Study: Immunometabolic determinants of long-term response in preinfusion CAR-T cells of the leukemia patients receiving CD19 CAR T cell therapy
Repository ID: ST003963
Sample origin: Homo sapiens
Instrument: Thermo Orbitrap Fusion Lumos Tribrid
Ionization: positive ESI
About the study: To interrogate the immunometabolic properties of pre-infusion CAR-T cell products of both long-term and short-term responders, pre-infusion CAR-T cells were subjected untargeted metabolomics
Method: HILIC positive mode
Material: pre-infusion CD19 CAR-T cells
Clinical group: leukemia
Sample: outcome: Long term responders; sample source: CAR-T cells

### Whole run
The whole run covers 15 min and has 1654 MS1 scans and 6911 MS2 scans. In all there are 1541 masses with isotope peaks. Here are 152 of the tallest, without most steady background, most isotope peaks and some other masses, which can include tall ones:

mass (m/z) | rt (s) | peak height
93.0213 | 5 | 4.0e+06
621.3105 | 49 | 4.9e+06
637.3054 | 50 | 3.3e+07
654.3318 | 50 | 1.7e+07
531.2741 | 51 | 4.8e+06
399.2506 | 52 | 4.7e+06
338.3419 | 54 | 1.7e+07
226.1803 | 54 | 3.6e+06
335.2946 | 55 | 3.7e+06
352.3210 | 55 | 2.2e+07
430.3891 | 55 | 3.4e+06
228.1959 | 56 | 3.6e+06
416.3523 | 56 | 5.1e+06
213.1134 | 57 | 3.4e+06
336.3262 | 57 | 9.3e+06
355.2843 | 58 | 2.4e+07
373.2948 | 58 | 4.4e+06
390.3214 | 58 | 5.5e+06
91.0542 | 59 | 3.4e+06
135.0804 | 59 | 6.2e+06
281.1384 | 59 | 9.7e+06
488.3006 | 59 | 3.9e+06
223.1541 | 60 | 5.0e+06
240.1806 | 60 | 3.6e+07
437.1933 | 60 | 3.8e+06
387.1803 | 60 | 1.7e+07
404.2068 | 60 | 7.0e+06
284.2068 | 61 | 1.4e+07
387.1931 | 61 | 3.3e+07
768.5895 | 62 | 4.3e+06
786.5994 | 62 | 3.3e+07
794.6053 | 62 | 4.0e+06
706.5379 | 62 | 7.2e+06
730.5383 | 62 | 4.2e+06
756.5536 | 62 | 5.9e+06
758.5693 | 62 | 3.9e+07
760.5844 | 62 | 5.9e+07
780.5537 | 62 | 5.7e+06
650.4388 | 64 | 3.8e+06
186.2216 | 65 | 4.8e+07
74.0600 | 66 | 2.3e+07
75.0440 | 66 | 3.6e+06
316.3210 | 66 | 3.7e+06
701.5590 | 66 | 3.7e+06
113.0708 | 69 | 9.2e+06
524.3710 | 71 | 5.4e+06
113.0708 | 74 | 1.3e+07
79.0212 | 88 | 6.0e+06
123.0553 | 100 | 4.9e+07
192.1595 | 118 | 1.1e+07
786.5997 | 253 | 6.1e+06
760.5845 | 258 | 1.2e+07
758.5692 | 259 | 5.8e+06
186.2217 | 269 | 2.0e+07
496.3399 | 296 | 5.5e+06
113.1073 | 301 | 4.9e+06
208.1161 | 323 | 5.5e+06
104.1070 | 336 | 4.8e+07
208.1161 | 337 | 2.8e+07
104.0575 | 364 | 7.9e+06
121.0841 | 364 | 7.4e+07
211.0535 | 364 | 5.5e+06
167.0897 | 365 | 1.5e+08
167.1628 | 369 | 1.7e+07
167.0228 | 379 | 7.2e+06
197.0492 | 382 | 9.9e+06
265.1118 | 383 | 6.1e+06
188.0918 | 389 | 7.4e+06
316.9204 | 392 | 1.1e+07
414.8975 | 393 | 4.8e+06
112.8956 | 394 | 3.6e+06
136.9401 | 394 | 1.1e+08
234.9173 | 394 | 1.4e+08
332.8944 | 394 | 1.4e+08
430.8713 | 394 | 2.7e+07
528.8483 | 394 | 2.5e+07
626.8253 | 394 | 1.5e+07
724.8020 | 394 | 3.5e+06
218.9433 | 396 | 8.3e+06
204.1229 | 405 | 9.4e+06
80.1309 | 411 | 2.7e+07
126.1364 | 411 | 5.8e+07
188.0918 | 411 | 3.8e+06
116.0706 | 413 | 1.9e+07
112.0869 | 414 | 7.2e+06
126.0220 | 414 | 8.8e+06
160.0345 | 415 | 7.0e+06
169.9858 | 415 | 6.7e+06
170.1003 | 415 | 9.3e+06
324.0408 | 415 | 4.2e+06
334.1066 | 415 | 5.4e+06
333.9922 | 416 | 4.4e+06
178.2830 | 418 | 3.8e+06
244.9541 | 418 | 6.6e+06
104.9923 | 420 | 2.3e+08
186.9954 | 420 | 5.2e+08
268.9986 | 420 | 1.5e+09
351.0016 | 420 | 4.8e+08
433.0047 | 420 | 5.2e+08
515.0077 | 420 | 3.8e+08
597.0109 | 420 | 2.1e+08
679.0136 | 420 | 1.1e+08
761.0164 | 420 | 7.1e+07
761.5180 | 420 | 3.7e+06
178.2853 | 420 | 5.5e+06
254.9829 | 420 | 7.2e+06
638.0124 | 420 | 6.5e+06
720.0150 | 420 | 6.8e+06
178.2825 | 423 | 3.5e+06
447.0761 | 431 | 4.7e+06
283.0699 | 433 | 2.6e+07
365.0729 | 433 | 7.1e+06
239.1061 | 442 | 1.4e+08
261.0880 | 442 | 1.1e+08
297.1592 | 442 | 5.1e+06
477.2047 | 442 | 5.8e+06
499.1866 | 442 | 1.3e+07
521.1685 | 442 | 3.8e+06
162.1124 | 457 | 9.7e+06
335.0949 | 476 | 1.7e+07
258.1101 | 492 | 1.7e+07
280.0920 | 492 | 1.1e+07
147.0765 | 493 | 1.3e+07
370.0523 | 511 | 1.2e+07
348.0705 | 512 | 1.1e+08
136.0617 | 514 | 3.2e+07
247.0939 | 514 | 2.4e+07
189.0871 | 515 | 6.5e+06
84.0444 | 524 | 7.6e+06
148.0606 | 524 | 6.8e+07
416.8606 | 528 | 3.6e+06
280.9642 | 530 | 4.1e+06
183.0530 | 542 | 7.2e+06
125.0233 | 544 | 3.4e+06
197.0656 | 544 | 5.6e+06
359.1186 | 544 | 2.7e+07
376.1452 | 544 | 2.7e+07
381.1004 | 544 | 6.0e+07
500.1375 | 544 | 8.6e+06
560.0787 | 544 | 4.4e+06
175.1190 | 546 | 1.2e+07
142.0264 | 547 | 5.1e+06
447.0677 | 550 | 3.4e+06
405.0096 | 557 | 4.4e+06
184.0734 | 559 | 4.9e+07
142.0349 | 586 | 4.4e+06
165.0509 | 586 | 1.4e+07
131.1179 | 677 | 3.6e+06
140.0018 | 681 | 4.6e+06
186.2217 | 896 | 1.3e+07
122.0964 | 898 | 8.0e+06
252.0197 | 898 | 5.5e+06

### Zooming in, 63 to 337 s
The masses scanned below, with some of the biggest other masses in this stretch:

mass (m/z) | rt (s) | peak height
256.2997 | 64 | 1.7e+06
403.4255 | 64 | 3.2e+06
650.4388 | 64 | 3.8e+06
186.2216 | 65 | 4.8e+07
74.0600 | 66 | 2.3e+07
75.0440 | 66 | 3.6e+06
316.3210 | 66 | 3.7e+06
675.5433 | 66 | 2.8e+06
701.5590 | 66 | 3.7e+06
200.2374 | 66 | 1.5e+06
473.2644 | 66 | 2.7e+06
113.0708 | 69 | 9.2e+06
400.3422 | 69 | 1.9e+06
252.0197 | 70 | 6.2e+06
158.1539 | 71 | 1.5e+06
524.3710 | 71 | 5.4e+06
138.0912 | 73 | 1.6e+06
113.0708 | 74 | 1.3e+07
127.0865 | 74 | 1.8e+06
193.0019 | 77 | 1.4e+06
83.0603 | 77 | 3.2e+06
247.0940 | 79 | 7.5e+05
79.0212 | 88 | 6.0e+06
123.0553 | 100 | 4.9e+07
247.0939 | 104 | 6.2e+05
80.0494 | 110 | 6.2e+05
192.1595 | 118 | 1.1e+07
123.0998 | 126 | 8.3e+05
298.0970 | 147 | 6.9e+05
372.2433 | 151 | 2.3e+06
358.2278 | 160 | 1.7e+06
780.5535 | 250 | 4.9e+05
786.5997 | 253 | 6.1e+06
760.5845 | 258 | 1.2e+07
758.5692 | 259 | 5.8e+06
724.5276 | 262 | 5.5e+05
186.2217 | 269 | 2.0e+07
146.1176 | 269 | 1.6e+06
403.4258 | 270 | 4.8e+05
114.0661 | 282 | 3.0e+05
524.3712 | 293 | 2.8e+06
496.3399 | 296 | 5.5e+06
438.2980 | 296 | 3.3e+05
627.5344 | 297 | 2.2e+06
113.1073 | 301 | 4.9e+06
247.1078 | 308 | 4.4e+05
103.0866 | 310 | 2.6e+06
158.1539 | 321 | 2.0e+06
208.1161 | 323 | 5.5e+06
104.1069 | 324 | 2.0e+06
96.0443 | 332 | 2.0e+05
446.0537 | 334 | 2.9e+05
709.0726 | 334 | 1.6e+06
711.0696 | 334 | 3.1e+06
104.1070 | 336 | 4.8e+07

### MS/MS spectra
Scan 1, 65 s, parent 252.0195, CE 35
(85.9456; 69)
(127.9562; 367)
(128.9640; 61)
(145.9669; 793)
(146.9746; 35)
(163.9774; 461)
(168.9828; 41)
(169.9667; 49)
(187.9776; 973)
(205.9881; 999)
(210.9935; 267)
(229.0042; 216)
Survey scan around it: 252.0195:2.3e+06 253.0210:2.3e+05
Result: Likely inorganic or metal-containing ion. (p = 0.80)

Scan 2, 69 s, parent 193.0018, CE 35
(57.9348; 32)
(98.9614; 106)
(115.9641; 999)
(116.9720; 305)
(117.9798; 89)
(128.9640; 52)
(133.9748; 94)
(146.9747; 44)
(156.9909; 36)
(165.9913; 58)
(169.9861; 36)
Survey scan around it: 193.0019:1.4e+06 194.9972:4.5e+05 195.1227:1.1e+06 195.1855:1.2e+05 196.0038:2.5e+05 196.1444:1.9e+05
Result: Likely inorganic or metal-containing ion. (p = 0.80)

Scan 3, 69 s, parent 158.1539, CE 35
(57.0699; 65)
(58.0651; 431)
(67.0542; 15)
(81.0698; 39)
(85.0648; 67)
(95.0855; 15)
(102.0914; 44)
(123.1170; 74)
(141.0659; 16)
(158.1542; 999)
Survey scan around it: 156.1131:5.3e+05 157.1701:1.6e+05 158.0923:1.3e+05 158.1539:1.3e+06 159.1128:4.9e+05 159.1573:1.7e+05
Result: Mass differences fit H2O + NH3 to 123.1170, C4H8 to 102.0914. Peaks explained: 123.1170 C9H15+, 102.0914 C5H12NO+, 85.0648 C5H9O+, 81.0698 C6H9+, 58.0651 C3H8N+, 57.0699 C4H9+. Tentatively 2,2,6,6-Tetramethyl-4-piperidinol, CC1(C)CC(O)CC(C)(C)N1 (C9H19NO, [M+H]+). (p = 0.57).
Candidates for C9H19NO [M+H]+, with the chance of each: 2,2,6,6-Tetramethyl-4-piperidinol, CC1(C)CC(O)CC(C)(C)N1, p=0.57; other, p=0.43

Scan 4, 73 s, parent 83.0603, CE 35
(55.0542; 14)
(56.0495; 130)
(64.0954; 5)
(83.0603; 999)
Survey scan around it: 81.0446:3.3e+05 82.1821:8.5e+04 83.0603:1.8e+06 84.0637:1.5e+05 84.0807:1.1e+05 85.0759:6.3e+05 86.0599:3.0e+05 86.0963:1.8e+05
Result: Mass differences fit HCN to 56.0495. Likely formula C4H6N2 ([M+H]+, ion C4H7N2+). (p = 0.77).
Candidates for C4H6N2 [M+H]+, with the chance of each: Fomepizole, Cc1cn[nH]c1, p=0.17; 1-Methylimidazole, Cn1ccnc1, p=0.13; 2-Methylimidazole, Cc1ncc[nH]1, p=0.08; other, p=0.62

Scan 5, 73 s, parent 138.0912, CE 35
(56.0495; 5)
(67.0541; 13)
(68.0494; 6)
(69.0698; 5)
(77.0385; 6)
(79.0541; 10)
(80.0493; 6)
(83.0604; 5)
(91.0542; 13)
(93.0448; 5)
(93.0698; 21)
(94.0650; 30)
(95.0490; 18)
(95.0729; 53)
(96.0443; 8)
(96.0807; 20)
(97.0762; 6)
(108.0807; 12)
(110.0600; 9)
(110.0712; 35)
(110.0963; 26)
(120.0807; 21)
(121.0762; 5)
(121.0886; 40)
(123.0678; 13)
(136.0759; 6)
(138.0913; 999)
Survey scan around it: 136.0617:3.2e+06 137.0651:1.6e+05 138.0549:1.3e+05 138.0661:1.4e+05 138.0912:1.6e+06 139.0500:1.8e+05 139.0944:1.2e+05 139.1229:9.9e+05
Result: Mass differences fit H2O to 120.0807, CO to 110.0963, C2H2O to 96.0807, CH3NO to 93.0698. Assigned ions: 110.0963 C7H12N+, 94.0650 C6H8N+. Likely formula C8H11NO ([M+H]+, ion C8H12NO+). (p = 0.82).
Candidates for C8H11NO [M+H]+, with the chance of each: 2,4,6-trimethylpyridin-3-ol, Cc1cc(C)c(O)c(C)n1, p=0.06; (2,6-dimethyl-4-pyridinyl)methanol, Cc1cc(CO)cc(C)n1, p=0.05; 4,5,6-trimethylpyridin-3-ol, Cc1ncc(O)c(C)c1C, p=0.03; other, p=0.86

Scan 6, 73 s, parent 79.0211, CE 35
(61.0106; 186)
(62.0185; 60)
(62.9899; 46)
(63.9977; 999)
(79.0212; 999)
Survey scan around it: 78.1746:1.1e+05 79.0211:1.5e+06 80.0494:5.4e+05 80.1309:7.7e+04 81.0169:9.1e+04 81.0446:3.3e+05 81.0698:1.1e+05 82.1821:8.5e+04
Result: Mass differences fit H2O to 61.0106. Assigned product ions: 62.9899 CH3OS+, 61.0106 C2H5S+. C2H6OS, seen as [M+H]+; assigned to Dimethyl sulfoxide, C[S+](C)[O-]. (p = 0.90).
Candidates for C2H6OS [M+H]+, with the chance of each: Dimethyl sulfoxide, C[S+](C)[O-], p=0.90; other, p=0.10

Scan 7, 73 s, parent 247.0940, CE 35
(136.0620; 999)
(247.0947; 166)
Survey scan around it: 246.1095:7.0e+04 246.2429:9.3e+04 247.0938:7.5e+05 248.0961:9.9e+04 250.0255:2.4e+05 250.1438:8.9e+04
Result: Likely formula C10H10N6O2 ([M+H]+, ion C10H11N6O2+). (p = 0.83). Class: Imidazopyrimidines.
Candidates for C10H10N6O2 [M+H]+, with the chance of each: Nc1ncnc2c1ncn2C1CCC(=O)NC1=O (in silico), p=0.14; other, p=0.86

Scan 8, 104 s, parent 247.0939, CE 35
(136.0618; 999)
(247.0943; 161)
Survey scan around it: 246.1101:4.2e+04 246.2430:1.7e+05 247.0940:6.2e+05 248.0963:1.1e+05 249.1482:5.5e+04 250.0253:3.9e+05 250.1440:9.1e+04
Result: Tentative composition C10H11N6O2+. (p = 0.85)

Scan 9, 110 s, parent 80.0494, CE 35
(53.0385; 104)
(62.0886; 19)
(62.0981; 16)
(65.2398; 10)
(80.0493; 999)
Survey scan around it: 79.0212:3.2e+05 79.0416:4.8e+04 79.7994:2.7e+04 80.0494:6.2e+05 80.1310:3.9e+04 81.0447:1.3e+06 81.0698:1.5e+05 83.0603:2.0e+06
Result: Mass differences fit HCN to 53.0385. Ion formula C5H6N+; adduct and structure open. Possibly formed in the source. (p = 1.00)

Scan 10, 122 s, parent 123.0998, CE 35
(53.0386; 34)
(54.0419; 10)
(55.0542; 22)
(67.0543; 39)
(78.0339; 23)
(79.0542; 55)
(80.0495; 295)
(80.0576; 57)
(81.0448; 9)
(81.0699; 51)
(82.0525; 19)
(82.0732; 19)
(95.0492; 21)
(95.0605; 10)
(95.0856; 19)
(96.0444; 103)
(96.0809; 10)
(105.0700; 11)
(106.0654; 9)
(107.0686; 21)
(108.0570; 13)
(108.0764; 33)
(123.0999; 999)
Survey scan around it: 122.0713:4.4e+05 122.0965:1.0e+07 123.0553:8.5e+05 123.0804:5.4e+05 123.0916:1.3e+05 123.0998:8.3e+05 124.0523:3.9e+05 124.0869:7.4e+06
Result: Ion formula C8H12N+; adduct and structure open. The selected precursor is its M+1 isotope peak. (p = 0.95) The spectrum may be mixed.

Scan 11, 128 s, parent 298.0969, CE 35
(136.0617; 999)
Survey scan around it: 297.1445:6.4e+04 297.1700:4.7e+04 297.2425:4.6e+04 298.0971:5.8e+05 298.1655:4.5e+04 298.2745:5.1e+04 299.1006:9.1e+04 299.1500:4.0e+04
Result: Tentatively 5'-methylthioadenosine, CSCC1OC(n2cnc3c(N)ncnc32)C(O)C1O (C11H15N5O3S, [M+H]+). (p = 0.59). Class: 5'-deoxyribonucleosides.
Candidates for C11H15N5O3S [M+H]+, with the chance of each: 5'-methylthioadenosine, CSCC1OC(n2cnc3c(N)ncnc32)C(O)C1O, p=0.59; other, p=0.41

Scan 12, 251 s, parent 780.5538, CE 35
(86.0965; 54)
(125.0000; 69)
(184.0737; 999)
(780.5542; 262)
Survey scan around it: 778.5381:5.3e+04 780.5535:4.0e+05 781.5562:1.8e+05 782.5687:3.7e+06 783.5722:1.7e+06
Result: Tentative composition C42H80NNaO8P+. Another ion of the same compound would help confirm this. (p = 0.80)

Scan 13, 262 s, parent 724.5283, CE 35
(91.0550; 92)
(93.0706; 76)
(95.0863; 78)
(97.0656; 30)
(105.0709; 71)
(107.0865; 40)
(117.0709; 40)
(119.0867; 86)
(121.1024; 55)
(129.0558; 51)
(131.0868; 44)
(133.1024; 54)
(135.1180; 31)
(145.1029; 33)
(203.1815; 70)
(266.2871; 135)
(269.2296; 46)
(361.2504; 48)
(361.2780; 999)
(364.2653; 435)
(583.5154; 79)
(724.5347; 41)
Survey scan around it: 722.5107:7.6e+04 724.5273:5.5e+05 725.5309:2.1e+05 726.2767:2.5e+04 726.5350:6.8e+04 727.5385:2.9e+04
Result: Ion formula C41H75NO7P+; adduct and structure open.

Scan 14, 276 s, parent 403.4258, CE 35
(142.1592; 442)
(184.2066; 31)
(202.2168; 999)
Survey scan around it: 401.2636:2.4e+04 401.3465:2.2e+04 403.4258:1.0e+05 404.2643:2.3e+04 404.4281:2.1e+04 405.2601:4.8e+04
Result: Tentative composition C24H55N2O2+. (p = 0.58)

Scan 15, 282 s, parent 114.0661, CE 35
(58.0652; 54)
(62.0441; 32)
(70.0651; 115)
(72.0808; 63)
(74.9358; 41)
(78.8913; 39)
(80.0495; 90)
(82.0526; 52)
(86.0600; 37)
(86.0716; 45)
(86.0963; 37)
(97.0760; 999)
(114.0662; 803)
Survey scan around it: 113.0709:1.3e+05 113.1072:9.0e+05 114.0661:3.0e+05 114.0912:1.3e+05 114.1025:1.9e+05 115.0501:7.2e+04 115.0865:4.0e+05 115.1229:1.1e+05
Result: Tentative composition C4H8N3O+. The call may need more than this one scan. The spectrum may be mixed.

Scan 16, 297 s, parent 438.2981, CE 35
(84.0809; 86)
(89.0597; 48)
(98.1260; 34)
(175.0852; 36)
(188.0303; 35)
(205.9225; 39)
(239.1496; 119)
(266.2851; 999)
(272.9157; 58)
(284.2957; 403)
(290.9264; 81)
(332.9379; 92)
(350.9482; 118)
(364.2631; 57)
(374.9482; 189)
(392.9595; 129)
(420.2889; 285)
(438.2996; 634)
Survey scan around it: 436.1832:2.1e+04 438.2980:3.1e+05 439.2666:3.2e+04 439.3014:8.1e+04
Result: Likely the lipid LPE O-16:1 (C21H44NO6P, [M+H]+). (p = 0.88)

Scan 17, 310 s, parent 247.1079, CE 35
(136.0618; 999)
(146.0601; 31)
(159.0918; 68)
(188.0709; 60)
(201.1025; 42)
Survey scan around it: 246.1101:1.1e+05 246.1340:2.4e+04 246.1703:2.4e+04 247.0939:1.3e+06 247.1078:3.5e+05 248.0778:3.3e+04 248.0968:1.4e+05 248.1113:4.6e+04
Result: Fragment formulas: 201.1025 C12H13N2O+, 188.0709 C11H10NO2+, 159.0918 C10H11N2+. Likely formula C13H14N2O3 ([M+H]+, ion C13H15N2O3+). The spectrum may be mixed.

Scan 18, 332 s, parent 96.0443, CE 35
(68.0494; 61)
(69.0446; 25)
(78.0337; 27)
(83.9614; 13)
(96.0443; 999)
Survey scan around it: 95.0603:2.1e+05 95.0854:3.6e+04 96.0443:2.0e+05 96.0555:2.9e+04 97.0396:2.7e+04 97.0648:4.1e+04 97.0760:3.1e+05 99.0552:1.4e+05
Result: Mass differences fit H2O to 78.0337, CO to 68.0494. Likely formula C5H5NO ([M+H]+, ion C5H6NO+). A better scan would help confirm this. (p = 0.91).
Candidates for C5H5NO [M+H]+, with the chance of each: 3-hydroxypyridine, Oc1cccnc1, p=0.28; 2-Pyridone, O=c1cccc[nH]1, p=0.10; 4-Pyridinol, O=c1cc[nH]cc1, p=0.09; other, p=0.53

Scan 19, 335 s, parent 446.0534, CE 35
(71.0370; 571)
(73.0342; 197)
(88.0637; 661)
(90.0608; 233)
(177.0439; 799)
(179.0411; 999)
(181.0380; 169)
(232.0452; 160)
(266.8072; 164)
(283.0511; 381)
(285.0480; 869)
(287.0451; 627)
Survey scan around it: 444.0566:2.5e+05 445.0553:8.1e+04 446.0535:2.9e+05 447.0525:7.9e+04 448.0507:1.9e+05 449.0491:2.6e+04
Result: No formula scored well. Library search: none.

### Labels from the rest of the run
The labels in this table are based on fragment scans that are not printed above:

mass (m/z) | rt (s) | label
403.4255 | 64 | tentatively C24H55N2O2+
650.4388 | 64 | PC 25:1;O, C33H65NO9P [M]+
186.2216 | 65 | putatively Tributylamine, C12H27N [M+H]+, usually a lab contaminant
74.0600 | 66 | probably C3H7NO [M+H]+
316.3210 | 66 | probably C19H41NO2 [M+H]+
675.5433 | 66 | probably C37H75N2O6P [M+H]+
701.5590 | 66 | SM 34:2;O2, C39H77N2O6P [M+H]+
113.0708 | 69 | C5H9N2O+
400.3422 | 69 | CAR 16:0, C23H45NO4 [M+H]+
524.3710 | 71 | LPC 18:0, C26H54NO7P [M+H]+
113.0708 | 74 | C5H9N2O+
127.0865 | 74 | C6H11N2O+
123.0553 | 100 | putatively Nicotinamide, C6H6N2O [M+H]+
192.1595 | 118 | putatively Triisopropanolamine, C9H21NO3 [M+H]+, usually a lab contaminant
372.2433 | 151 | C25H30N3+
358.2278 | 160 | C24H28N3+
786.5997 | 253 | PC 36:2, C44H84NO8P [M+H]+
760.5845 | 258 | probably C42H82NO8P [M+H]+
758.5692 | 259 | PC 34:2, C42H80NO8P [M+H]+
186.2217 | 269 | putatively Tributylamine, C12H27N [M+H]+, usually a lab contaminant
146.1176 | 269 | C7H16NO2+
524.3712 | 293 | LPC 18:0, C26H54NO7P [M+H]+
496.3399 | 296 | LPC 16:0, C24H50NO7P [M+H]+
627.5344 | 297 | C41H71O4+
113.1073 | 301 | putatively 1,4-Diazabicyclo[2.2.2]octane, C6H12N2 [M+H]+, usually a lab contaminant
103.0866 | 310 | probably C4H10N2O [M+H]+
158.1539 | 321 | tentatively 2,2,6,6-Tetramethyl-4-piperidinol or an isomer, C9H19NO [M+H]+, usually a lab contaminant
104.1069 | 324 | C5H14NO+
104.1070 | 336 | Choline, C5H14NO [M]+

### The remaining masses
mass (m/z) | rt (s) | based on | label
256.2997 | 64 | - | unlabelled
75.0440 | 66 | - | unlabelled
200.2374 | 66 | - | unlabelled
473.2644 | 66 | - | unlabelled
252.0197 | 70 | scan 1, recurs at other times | probably an inorganic or metal-containing ion (perhaps background, or a peak's tail)
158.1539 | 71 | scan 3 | tentatively 2,2,6,6-Tetramethyl-4-piperidinol, C9H19NO [M+H]+, usually a lab contaminant
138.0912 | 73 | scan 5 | probably C8H11NO [M+H]+
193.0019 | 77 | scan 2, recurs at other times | probably an inorganic or metal-containing ion (perhaps background, or a peak's tail)
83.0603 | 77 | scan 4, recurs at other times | probably C4H6N2 [M+H]+ (perhaps background, or a peak's tail)
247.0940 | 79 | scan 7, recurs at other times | probably C10H10N6O2 [M+H]+ (perhaps background, or a peak's tail)
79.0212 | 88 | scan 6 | Dimethyl sulfoxide, C2H6OS [M+H]+, usually a lab contaminant
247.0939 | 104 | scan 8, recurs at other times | tentatively C10H11N6O2+ (perhaps background, or a peak's tail)
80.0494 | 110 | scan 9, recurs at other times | C5H6N+ (perhaps background, or a peak's tail)
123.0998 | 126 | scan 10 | perhaps an isotope peak of C8H12N+
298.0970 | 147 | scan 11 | tentatively 5'-methylthioadenosine, C11H15N5O3S [M+H]+
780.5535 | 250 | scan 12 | tentatively C42H80NNaO8P+
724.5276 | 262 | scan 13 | probably C41H75NO7P+
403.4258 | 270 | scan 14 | tentatively C24H55N2O2+
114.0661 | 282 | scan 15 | tentatively C4H8N3O+ (the spectrum may be mixed)
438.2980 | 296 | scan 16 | likely LPE O-16:1, C21H44NO6P [M+H]+
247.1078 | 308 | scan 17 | probably C13H14N2O3 [M+H]+ (the spectrum may be mixed)
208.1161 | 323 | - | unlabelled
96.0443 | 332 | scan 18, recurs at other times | probably C5H5NO [M+H]+ (perhaps background, or a peak's tail)
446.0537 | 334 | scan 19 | unlabelled
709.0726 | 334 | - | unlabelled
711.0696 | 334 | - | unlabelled